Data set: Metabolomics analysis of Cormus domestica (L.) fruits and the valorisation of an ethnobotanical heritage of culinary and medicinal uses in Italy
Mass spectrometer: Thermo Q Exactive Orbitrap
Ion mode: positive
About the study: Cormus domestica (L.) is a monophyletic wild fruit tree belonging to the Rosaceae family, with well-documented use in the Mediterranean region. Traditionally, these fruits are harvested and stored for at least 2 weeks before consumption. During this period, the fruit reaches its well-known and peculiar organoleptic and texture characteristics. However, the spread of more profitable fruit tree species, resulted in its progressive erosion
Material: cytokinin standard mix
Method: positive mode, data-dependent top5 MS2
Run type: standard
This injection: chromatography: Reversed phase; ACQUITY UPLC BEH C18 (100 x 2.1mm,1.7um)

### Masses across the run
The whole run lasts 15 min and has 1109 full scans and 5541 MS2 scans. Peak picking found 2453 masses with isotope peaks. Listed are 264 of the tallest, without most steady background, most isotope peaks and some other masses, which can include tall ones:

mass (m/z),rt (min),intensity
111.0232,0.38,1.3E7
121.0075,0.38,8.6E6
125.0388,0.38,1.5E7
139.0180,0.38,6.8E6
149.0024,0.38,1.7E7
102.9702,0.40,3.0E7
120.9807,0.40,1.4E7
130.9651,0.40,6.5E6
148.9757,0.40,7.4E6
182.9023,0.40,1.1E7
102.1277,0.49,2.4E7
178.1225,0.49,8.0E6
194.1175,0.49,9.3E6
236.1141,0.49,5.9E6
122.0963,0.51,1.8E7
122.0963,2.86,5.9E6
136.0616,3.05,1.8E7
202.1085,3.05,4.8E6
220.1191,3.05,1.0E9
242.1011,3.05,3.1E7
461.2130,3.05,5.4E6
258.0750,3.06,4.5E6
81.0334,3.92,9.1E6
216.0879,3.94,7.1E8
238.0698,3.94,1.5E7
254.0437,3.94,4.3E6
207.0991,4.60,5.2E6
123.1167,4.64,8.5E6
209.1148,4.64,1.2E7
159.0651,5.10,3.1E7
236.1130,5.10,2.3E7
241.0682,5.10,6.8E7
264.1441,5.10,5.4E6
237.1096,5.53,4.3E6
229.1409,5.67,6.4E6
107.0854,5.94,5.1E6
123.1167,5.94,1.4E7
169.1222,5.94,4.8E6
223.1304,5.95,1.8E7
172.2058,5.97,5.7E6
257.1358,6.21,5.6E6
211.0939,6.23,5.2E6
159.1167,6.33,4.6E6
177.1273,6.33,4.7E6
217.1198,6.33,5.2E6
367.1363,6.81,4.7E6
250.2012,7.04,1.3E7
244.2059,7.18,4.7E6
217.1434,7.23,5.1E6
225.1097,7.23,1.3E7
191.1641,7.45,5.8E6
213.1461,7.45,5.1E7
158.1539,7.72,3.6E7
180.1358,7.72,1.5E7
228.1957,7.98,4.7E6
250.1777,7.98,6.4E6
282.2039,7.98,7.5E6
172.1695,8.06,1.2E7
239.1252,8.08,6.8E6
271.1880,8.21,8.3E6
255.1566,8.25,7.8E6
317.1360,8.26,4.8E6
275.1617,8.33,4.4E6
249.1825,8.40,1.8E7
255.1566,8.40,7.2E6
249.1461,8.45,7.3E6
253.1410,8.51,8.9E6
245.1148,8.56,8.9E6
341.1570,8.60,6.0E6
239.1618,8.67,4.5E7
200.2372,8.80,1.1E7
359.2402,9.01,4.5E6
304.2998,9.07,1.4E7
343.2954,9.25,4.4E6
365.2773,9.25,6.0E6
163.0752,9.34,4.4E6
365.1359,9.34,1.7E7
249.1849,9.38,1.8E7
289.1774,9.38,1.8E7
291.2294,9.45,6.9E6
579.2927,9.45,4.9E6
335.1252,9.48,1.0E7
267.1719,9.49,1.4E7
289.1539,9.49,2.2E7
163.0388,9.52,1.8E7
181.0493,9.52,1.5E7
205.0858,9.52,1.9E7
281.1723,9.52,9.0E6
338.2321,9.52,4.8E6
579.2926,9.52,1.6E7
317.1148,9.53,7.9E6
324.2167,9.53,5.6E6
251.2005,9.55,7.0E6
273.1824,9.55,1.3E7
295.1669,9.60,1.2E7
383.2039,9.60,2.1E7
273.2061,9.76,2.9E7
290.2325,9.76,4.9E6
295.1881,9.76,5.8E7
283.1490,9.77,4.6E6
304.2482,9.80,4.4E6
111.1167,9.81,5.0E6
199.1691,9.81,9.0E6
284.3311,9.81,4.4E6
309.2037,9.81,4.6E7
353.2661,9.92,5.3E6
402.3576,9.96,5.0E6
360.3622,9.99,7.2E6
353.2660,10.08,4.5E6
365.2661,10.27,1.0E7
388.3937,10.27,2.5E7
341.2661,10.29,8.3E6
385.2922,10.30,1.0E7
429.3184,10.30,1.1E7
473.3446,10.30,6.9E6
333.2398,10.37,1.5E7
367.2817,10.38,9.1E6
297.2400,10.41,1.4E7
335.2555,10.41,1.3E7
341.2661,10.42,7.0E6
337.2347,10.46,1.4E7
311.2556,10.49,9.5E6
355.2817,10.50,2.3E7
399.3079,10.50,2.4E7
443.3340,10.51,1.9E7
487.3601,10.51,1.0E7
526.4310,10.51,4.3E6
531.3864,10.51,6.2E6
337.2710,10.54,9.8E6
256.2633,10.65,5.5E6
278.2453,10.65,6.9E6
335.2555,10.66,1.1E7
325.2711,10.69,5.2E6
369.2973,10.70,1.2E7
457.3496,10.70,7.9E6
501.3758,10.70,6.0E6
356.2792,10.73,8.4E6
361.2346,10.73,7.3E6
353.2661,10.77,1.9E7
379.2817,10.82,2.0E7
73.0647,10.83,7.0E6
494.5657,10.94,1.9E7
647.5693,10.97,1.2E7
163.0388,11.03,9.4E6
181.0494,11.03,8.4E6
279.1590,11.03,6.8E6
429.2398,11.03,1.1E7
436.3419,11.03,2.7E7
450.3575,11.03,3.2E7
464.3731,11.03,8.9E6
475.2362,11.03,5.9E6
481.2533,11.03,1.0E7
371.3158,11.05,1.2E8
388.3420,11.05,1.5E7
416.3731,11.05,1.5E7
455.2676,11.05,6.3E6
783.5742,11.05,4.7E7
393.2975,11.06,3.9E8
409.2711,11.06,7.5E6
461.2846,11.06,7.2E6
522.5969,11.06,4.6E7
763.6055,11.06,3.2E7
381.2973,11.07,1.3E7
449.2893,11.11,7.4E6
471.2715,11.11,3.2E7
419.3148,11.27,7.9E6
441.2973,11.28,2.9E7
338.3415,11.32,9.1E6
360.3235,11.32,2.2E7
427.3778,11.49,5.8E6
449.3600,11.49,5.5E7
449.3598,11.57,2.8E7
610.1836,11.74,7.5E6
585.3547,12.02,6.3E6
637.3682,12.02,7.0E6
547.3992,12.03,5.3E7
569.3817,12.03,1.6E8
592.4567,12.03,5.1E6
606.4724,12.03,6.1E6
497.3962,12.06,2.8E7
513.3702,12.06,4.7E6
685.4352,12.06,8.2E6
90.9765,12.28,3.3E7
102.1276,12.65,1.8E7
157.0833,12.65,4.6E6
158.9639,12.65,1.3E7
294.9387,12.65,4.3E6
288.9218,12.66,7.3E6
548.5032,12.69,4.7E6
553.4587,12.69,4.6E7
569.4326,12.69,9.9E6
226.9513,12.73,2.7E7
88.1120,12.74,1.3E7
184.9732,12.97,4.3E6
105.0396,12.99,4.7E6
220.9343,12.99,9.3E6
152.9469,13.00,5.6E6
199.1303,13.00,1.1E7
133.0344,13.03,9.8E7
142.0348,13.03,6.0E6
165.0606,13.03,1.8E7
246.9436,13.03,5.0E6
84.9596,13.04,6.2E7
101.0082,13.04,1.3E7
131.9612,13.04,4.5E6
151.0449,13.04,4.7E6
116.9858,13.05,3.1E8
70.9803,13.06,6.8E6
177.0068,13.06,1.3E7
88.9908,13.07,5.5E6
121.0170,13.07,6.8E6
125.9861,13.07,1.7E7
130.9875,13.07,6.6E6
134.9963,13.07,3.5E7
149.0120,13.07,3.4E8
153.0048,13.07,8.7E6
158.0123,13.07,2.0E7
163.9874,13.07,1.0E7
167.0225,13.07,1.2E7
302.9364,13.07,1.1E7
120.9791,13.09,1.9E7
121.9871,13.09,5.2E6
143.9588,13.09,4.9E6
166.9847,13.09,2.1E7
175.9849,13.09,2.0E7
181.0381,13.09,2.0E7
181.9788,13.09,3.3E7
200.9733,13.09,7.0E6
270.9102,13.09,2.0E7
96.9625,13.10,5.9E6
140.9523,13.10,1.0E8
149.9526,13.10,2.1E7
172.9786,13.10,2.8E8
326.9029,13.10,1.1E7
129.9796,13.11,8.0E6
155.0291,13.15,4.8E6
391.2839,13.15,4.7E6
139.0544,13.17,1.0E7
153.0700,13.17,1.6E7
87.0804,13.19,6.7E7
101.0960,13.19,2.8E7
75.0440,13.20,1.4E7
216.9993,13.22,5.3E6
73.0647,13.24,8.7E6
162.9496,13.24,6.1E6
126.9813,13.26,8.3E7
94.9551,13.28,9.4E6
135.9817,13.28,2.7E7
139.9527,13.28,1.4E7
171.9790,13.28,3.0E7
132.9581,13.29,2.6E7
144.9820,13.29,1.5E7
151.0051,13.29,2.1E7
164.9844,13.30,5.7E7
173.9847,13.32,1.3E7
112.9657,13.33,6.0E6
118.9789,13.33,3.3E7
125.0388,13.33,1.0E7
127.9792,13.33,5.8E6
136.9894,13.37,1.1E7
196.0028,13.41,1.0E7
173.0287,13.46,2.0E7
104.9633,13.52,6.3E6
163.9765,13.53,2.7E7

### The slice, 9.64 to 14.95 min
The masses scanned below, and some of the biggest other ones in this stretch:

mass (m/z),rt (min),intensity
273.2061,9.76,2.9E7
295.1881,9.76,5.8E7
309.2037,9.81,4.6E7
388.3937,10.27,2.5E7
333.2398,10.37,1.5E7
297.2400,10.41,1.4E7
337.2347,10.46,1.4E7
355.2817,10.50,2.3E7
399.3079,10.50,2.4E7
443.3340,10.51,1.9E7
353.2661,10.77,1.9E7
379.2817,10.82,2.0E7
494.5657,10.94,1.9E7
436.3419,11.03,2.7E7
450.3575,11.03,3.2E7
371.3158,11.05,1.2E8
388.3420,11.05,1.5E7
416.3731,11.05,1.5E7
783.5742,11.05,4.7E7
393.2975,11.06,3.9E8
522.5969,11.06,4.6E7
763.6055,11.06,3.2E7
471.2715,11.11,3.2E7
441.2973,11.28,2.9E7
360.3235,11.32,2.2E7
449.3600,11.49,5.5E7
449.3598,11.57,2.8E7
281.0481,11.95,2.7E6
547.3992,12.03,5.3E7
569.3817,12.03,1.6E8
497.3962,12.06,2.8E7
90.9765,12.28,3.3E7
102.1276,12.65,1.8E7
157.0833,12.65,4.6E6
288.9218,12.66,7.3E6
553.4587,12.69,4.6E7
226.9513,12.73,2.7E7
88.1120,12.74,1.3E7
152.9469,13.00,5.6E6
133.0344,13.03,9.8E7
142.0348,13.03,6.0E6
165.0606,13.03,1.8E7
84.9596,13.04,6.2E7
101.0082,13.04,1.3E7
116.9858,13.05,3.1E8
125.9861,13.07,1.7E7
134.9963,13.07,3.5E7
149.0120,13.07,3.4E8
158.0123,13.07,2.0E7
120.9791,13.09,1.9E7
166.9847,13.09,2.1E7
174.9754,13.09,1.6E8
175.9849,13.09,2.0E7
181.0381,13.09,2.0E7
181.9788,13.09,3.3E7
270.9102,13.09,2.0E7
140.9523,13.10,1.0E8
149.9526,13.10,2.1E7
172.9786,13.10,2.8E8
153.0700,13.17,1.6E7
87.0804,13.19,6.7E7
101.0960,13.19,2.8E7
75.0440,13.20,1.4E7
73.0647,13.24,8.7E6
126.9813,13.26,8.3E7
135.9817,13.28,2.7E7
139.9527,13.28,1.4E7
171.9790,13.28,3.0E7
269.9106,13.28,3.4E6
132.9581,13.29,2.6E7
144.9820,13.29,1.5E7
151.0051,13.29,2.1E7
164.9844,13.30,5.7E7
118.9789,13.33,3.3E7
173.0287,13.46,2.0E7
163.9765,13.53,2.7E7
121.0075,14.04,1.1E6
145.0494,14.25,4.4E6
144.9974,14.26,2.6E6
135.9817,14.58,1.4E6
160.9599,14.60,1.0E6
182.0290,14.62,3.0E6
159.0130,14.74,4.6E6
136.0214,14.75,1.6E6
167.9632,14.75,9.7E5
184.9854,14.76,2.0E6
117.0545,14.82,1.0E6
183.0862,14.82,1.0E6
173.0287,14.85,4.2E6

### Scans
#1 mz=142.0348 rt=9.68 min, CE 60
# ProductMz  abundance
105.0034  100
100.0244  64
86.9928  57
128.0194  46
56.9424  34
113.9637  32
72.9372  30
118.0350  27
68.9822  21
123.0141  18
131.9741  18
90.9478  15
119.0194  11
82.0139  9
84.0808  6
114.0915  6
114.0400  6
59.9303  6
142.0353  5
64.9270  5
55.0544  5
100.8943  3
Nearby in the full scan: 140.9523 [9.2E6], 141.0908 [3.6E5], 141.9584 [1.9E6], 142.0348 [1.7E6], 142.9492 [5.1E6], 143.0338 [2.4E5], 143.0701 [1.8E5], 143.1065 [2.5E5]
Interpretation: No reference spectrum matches. No confident formula. Precursor loses C2H2O to 100.0244. The spectrum may be mixed.

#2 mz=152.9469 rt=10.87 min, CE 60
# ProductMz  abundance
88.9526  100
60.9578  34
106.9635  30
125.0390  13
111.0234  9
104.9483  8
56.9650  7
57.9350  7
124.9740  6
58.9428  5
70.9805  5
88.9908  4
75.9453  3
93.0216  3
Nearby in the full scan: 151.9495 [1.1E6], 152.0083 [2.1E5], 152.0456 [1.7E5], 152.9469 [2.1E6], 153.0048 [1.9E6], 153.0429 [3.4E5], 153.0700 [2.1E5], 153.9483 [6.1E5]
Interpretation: Reads as inorganic or metal-containing ion. Confidence 0.80. The spectrum may be mixed.

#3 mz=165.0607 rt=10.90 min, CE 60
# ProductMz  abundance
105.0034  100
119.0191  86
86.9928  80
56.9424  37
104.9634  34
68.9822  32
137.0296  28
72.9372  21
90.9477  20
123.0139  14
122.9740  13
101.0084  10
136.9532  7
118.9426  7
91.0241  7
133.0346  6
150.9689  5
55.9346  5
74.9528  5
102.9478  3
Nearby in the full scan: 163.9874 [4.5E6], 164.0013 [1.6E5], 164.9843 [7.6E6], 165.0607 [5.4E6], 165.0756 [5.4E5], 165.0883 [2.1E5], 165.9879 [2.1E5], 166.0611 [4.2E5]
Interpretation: Likely magnesium adduct ion: MgC4H13O5+. Confidence 0.82. The spectrum may be mixed.

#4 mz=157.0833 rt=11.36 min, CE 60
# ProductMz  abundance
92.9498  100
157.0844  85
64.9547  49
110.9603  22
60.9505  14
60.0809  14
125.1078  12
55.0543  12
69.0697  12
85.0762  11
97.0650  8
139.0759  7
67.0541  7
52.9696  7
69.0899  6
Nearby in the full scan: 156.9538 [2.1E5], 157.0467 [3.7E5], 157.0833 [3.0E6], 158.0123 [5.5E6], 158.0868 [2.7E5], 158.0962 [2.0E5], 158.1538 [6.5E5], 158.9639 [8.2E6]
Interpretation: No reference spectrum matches. No confident formula.

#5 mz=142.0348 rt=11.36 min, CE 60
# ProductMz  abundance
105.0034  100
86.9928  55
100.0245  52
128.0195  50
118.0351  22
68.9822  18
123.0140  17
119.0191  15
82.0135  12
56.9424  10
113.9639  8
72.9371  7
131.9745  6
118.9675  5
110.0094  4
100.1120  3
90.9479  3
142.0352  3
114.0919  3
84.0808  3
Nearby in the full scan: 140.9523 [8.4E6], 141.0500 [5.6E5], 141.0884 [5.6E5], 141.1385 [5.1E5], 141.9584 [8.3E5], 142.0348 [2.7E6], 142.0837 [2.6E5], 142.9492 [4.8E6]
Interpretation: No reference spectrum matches. No confident formula. Precursor loses C2H2O to 100.0245, C2H4O2 to 82.0135.

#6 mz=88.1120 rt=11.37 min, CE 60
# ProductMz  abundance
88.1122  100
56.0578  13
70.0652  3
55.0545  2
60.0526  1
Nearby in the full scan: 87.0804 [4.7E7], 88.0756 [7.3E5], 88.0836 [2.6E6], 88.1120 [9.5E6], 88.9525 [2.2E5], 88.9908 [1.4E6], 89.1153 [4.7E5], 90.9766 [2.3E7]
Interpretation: Tentative composition C5H14N+.

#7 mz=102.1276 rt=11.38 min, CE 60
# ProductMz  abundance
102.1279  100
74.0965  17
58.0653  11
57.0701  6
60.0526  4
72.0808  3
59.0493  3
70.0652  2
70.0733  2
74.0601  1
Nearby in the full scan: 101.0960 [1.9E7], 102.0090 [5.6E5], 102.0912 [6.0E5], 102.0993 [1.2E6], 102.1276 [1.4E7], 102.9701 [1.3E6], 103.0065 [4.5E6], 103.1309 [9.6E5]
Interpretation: Tentatively Triethylamine, CCN(CC)CC (C6H15N, [M+H]+). Confidence 0.62.
Chance of each structure for C6H15N [M+H]+: Triethylamine, CCN(CC)CC (0.62) | not listed (0.38)
Peaks: m/z 102.1279 precursor | m/z 74.0965 C4H12N+ loss of C2H4 | m/z 72.0808 C4H10N+ loss of C2H6 | m/z 58.0653 C3H8N+ loss of C3H8 | m/z 57.0701 C4H9+ loss of C2H7N

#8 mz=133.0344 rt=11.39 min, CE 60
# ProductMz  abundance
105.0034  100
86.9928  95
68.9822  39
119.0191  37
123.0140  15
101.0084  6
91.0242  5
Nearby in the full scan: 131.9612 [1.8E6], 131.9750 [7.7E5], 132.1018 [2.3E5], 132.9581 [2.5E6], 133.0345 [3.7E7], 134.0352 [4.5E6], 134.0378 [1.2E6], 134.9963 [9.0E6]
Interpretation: Likely magnesium adduct ion: MgC3H9O4+. Confidence 0.97.

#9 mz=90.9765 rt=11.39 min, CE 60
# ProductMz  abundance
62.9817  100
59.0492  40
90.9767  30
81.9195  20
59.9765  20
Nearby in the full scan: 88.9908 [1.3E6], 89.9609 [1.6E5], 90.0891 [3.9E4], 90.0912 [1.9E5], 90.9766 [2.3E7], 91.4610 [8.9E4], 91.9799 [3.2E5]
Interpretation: Reads as salt cluster ion. Confidence 0.80.

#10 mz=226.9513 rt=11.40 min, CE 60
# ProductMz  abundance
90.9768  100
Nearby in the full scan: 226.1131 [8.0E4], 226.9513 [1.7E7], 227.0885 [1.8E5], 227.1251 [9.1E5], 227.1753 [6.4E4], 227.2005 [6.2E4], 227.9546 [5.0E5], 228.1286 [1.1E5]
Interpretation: Reads as salt cluster ion. Confidence 0.97.

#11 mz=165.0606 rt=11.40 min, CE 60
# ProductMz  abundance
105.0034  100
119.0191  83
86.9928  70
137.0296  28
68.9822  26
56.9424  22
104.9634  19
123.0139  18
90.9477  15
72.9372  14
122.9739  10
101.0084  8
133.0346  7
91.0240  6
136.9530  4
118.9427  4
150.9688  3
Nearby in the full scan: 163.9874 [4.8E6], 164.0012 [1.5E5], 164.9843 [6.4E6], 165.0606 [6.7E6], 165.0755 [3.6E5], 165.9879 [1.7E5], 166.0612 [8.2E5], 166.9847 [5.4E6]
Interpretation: Likely magnesium adduct ion: MgC4H13O5+. Confidence 0.82. The spectrum may be mixed.

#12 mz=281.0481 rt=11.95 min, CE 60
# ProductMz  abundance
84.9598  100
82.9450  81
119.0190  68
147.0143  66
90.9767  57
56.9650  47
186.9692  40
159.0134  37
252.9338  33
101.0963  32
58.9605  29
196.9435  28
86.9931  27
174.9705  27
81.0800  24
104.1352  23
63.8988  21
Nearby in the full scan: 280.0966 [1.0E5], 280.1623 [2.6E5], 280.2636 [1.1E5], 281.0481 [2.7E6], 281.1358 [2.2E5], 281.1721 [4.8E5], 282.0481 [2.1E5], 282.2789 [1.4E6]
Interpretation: Reads as inorganic or metal-containing ion. Confidence 0.65.

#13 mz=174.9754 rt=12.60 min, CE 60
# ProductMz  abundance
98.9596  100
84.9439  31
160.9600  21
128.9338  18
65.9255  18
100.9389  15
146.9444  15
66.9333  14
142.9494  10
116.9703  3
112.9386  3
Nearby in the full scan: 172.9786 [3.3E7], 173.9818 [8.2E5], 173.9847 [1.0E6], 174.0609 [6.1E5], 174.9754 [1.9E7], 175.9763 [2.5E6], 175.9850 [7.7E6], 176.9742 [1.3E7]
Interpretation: Reads as inorganic or metal-containing ion. Confidence 0.80.

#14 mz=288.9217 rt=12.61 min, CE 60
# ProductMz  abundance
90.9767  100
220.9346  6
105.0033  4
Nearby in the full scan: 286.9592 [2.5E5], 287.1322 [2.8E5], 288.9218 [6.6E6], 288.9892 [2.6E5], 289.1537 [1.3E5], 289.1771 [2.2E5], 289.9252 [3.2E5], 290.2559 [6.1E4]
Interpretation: Reads as inorganic or metal-containing ion. Confidence 0.80.

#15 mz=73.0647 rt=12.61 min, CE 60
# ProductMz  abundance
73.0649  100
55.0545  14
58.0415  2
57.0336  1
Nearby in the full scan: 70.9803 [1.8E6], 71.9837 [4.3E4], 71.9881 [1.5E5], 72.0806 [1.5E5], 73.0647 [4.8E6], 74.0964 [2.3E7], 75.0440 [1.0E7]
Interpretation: Likely formula C4H8O ([M+H]+, ion C4H9O+). Confidence 0.73.
Chance of each structure for C4H8O [M+H]+: Butanone, CCC(C)=O (0.41) | 2-methylpropanal, CC(C)C=O (0.27) | Tetrahydrofuran, C1CCOC1 (0.07) | but-3-en-2-ol, C=CC(C)O (0.03) | not listed (0.22)
Peaks: m/z 73.0649 precursor | m/z 57.0336 C3H5O+ loss of CH4 | m/z 55.0545 C4H7+ loss of H2O

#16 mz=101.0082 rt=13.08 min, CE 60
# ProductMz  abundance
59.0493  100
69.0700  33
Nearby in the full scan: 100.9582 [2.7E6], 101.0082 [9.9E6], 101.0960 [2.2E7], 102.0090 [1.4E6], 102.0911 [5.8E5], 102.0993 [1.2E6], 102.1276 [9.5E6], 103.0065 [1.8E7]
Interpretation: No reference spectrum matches. No confident formula. The spectrum may be mixed.

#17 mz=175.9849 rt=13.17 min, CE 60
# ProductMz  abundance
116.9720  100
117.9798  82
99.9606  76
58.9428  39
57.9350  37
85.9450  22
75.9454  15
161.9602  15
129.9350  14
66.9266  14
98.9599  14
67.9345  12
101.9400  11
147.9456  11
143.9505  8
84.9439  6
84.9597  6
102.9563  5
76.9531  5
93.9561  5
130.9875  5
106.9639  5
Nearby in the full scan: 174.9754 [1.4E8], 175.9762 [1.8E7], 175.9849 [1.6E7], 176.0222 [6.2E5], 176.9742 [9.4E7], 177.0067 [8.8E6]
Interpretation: Reads as inorganic or metal-containing ion. Confidence 0.80. The spectrum may be mixed.

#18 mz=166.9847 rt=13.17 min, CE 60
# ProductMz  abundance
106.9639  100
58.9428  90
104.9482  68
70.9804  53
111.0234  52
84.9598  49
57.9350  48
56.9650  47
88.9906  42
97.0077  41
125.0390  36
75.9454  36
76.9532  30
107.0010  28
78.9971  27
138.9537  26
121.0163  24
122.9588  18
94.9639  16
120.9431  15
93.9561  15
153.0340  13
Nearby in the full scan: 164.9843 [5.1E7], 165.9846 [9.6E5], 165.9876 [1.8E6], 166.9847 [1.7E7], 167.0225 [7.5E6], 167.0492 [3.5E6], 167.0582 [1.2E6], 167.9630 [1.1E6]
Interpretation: Reads as inorganic or metal-containing ion. Confidence 0.80.

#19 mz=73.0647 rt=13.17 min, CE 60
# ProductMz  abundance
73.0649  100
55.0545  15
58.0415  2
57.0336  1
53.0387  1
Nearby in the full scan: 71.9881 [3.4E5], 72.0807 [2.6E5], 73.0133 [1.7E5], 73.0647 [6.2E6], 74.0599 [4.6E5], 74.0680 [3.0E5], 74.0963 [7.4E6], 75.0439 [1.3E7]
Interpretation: Likely formula C4H8O ([M+H]+, ion C4H9O+). Confidence 0.95.
Chance of each structure for C4H8O [M+H]+: Butanone, CCC(C)=O (0.33) | 2-methylpropanal, CC(C)C=O (0.11) | not listed (0.56)
Peaks: m/z 73.0649 precursor | m/z 57.0336 C3H5O+ loss of CH4 | m/z 55.0545 C4H7+ loss of H2O

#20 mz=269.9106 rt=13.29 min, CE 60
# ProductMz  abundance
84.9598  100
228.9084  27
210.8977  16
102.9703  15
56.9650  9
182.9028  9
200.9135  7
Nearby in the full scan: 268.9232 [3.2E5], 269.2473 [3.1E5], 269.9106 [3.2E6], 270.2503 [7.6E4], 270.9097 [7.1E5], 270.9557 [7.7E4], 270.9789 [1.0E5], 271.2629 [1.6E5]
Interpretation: Reads as inorganic or metal-containing ion. Confidence 0.80.

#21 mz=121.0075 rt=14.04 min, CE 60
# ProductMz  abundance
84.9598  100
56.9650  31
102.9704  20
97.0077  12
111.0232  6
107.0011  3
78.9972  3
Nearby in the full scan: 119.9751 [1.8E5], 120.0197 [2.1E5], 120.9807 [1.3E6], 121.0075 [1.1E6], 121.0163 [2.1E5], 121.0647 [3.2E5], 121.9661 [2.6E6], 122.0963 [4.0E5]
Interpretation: Likely calcium adduct ion: CaC4H5N2+. Confidence 0.91. The spectrum may be mixed.

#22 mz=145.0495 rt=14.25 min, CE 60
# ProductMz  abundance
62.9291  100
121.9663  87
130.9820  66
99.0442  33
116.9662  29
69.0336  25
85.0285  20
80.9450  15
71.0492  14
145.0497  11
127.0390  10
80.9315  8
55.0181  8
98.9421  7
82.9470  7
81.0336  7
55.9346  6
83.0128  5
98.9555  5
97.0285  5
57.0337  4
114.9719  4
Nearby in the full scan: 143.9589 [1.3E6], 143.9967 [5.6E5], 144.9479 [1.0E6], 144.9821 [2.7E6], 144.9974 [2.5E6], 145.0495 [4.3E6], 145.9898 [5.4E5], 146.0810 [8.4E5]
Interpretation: The ion is C6H9O4+. Some main peaks are unassigned, so the spectrum may be mixed. The spectrum may be mixed.

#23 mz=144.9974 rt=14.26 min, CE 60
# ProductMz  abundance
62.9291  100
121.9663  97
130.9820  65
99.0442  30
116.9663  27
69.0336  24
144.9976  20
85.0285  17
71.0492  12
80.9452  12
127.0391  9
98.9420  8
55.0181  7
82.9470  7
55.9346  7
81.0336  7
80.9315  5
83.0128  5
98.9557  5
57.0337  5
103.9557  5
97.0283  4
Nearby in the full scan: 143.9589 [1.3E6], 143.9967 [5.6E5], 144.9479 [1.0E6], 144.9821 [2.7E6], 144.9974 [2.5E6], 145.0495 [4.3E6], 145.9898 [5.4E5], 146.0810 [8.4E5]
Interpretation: Reads as inorganic or metal-containing ion. This scan alone may not settle the call. Confidence 0.78. The spectrum may be mixed.

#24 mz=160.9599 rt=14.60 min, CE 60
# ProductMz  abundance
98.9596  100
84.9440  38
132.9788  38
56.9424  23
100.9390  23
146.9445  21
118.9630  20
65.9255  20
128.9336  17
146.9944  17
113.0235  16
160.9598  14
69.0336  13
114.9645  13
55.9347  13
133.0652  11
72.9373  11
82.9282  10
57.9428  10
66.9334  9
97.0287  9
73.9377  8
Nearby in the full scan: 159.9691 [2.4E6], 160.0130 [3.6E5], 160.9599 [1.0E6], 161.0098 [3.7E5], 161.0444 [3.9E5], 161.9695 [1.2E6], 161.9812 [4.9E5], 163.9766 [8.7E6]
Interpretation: Reads as inorganic or metal-containing ion. Confidence 0.80. The spectrum may be mixed.

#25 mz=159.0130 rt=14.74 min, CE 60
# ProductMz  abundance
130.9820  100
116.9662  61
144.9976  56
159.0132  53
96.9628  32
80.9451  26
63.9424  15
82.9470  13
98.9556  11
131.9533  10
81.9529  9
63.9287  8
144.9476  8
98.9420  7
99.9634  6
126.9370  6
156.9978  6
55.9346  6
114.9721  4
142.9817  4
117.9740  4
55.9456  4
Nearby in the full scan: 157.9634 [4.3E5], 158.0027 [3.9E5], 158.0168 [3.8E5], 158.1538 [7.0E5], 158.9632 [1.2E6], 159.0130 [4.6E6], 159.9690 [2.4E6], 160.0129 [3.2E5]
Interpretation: Reads as inorganic or metal-containing ion. Confidence 0.80.

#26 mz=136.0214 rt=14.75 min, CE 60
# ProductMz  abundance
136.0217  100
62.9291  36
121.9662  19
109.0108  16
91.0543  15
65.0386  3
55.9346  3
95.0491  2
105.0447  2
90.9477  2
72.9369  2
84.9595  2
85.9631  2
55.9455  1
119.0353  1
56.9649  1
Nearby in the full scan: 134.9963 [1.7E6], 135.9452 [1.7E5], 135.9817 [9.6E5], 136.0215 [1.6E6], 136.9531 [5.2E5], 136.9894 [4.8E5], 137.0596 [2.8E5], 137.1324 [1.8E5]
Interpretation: Tentative composition C7H6NS+. The spectrum may be mixed.

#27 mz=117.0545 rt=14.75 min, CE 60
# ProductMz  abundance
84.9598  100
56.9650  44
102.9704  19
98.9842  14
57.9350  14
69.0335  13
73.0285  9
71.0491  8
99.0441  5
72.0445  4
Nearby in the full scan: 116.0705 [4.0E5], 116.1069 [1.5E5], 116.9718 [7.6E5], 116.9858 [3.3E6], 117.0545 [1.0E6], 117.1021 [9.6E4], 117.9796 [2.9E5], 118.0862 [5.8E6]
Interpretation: Likely formula C5H8O3 ([M+H]+, ion C5H9O3+). Some main peaks are unassigned, so the spectrum may be mixed. The spectrum may be mixed.

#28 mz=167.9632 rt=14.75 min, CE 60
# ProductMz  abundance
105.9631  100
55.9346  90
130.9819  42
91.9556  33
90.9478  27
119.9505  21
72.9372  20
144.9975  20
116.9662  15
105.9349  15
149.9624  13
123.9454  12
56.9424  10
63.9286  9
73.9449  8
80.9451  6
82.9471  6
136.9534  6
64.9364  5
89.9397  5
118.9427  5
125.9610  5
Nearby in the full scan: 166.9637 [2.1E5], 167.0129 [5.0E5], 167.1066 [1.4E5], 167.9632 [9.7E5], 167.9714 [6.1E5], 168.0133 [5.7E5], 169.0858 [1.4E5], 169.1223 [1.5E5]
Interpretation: Reads as inorganic or metal-containing ion. Confidence 0.80. The spectrum may be mixed.

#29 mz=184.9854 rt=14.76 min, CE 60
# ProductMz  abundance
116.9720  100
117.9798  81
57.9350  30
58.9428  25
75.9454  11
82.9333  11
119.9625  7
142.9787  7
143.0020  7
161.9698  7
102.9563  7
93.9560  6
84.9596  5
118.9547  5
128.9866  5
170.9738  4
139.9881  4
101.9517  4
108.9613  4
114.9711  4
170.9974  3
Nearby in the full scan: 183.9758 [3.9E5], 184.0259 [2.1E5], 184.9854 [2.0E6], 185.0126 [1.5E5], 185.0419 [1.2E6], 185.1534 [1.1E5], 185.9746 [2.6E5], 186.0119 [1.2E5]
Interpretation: Reads as inorganic or metal-containing ion. Confidence 0.65.

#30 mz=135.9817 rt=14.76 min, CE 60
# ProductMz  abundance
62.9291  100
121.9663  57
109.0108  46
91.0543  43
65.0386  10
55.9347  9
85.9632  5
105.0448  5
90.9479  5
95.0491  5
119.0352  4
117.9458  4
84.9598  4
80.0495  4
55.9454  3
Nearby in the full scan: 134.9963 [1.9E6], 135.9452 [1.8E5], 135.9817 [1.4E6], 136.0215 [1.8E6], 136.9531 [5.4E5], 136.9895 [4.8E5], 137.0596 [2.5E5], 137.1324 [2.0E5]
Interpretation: Reads as inorganic or metal-containing ion. Confidence 0.80. The spectrum may be mixed.

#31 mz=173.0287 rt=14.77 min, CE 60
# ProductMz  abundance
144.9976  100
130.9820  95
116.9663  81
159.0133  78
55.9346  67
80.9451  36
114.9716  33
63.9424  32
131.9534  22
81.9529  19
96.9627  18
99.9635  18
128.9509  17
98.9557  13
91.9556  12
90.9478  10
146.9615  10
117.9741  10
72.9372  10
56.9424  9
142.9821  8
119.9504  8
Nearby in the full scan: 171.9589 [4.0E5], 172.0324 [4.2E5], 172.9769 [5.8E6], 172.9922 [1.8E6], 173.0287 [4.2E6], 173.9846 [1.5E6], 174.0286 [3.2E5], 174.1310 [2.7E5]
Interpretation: Reads as inorganic or metal-containing ion. Confidence 0.80. The spectrum may be mixed.

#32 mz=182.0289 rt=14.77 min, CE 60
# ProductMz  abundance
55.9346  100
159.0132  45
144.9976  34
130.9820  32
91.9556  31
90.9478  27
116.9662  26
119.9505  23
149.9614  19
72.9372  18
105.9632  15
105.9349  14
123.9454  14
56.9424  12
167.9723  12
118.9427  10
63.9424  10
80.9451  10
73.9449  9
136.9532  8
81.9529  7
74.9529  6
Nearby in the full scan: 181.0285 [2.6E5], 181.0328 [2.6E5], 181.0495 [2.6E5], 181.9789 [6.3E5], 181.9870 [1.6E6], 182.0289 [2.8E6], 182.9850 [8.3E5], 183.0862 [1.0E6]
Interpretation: Reads as inorganic or metal-containing ion. Confidence 0.80.

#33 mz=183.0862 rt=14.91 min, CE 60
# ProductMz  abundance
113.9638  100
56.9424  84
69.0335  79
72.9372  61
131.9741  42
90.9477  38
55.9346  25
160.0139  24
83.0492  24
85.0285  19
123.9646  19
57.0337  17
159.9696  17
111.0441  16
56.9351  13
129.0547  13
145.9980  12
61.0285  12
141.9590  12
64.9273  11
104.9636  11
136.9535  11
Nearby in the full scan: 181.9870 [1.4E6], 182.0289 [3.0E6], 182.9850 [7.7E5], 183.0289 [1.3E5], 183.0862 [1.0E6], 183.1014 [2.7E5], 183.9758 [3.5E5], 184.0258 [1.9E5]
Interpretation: Tentative composition C6H15O6+. This ion alone may not settle the call. Some main peaks are unassigned, so the spectrum may be mixed. The spectrum may be mixed.

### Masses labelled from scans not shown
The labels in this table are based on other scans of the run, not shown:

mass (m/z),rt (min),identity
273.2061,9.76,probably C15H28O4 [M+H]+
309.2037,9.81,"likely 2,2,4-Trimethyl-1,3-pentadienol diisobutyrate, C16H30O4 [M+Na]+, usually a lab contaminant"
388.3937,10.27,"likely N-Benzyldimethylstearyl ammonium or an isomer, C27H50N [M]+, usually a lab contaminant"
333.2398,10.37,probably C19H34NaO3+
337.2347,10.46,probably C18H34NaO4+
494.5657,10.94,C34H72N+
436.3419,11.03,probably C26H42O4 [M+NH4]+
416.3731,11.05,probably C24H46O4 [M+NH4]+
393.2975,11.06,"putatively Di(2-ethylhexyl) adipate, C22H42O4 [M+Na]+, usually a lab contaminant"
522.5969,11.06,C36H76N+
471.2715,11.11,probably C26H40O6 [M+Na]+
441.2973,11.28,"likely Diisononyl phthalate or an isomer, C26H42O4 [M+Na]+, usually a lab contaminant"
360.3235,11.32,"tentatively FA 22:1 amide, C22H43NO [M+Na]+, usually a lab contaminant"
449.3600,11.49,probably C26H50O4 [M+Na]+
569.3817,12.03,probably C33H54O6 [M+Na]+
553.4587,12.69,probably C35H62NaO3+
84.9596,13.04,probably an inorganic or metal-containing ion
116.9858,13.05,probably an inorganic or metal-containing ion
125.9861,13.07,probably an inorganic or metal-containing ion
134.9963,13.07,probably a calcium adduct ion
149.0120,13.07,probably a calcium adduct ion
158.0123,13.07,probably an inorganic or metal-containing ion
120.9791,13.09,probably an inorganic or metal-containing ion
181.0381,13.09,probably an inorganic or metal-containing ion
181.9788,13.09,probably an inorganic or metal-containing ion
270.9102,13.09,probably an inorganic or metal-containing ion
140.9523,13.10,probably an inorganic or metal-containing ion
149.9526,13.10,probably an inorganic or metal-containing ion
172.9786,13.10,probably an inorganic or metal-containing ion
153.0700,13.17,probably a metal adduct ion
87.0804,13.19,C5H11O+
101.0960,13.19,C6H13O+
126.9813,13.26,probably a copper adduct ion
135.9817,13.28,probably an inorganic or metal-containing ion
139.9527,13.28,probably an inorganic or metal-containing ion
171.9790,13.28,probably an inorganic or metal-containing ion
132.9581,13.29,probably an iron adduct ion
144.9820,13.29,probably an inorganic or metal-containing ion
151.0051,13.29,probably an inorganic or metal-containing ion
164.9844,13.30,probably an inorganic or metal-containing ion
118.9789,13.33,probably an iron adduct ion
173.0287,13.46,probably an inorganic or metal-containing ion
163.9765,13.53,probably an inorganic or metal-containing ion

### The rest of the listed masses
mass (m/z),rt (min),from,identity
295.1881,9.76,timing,probably [M+Na]+ of the molecule that gives 273.2061 (C15H28O4)
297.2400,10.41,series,"likely a PEG-type polymer or detergent, in a series 44.026 Da apart in neutral mass"
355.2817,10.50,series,"likely a PEG-type polymer or detergent, in a series 44.026 Da apart in neutral mass"
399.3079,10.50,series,"likely a PEG-type polymer or detergent, in a series 44.026 Da apart in neutral mass"
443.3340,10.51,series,"likely a PEG-type polymer or detergent, in a series 44.026 Da apart in neutral mass"
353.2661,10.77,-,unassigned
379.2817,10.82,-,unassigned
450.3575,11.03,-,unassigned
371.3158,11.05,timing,"probably [M+H]+ of the molecule that gives 393.2975 (putatively Di(2-ethylhexyl) adipate), usually a lab contaminant"
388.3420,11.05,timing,"probably [M+NH4]+ of the molecule that gives 393.2975 (putatively Di(2-ethylhexyl) adipate), usually a lab contaminant"
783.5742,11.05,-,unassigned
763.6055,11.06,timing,"probably [2M+Na]+ of the molecule that gives 393.2975 (putatively Di(2-ethylhexyl) adipate), usually a lab contaminant"
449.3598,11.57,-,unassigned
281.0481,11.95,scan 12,probably an inorganic or metal-containing ion
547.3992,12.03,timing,probably [M+H]+ of the molecule that gives 569.3817 (C33H54O6)
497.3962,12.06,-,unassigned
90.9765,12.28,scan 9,probably a salt cluster ion
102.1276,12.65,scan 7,"tentatively Triethylamine, C6H15N [M+H]+, usually a lab contaminant"
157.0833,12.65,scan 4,unassigned
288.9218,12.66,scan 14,probably an inorganic or metal-containing ion
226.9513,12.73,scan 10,probably a salt cluster ion
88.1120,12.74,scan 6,tentatively C5H14N+
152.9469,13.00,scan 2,probably an inorganic or metal-containing ion
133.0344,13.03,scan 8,probably a magnesium adduct ion
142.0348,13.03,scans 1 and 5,unassigned
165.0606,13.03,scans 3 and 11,probably a magnesium adduct ion
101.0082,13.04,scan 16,unassigned
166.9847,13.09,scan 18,probably an inorganic or metal-containing ion
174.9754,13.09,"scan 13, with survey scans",probably an isotope peak of 172.9786
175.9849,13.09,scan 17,probably an inorganic or metal-containing ion
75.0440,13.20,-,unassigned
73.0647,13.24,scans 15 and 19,probably C4H8O [M+H]+
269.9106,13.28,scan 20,probably an inorganic or metal-containing ion
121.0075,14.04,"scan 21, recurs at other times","probably a calcium adduct ion (perhaps background, or a peak's tail)"
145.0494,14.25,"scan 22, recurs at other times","probably C6H9O4+ (the spectrum may be mixed) (perhaps background, or a peak's tail)"
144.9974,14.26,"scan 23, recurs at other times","probably an inorganic or metal-containing ion (perhaps background, or a peak's tail)"
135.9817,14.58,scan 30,probably an inorganic or metal-containing ion
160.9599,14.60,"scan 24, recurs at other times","probably an inorganic or metal-containing ion (perhaps background, or a peak's tail)"
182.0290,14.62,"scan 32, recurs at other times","probably an inorganic or metal-containing ion (perhaps background, or a peak's tail)"
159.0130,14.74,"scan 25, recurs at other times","probably an inorganic or metal-containing ion (perhaps background, or a peak's tail)"
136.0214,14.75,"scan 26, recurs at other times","tentatively C7H6NS+ (the spectrum may be mixed) (perhaps background, or a peak's tail)"
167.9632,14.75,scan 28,probably an inorganic or metal-containing ion
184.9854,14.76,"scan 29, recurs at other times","probably an inorganic or metal-containing ion (perhaps background, or a peak's tail)"
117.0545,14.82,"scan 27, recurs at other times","probably C5H8O3 [M+H]+ (the spectrum may be mixed) (perhaps background, or a peak's tail)"
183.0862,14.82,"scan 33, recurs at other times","tentatively C6H15O6+ (the spectrum may be mixed) (perhaps background, or a peak's tail)"
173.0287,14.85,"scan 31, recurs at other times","probably an inorganic or metal-containing ion (perhaps background, or a peak's tail)"

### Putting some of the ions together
- At 9.76 min, 2 masses probably come from one molecule, C15H28O4: 273.2061 [M+H]+ and 295.1881 [M+Na]+.
- At 11.06 min, 4 masses probably come from one molecule, putatively Di(2-ethylhexyl) adipate (C22H42O4), usually a lab contaminant: 393.2975 [M+Na]+, 371.3158 [M+H]+, 388.3420 [M+NH4]+ and 763.6055 [2M+Na]+.
- At 12.03 min, 2 masses probably come from one molecule, C33H54O6: 569.3817 [M+Na]+ and 547.3992 [M+H]+.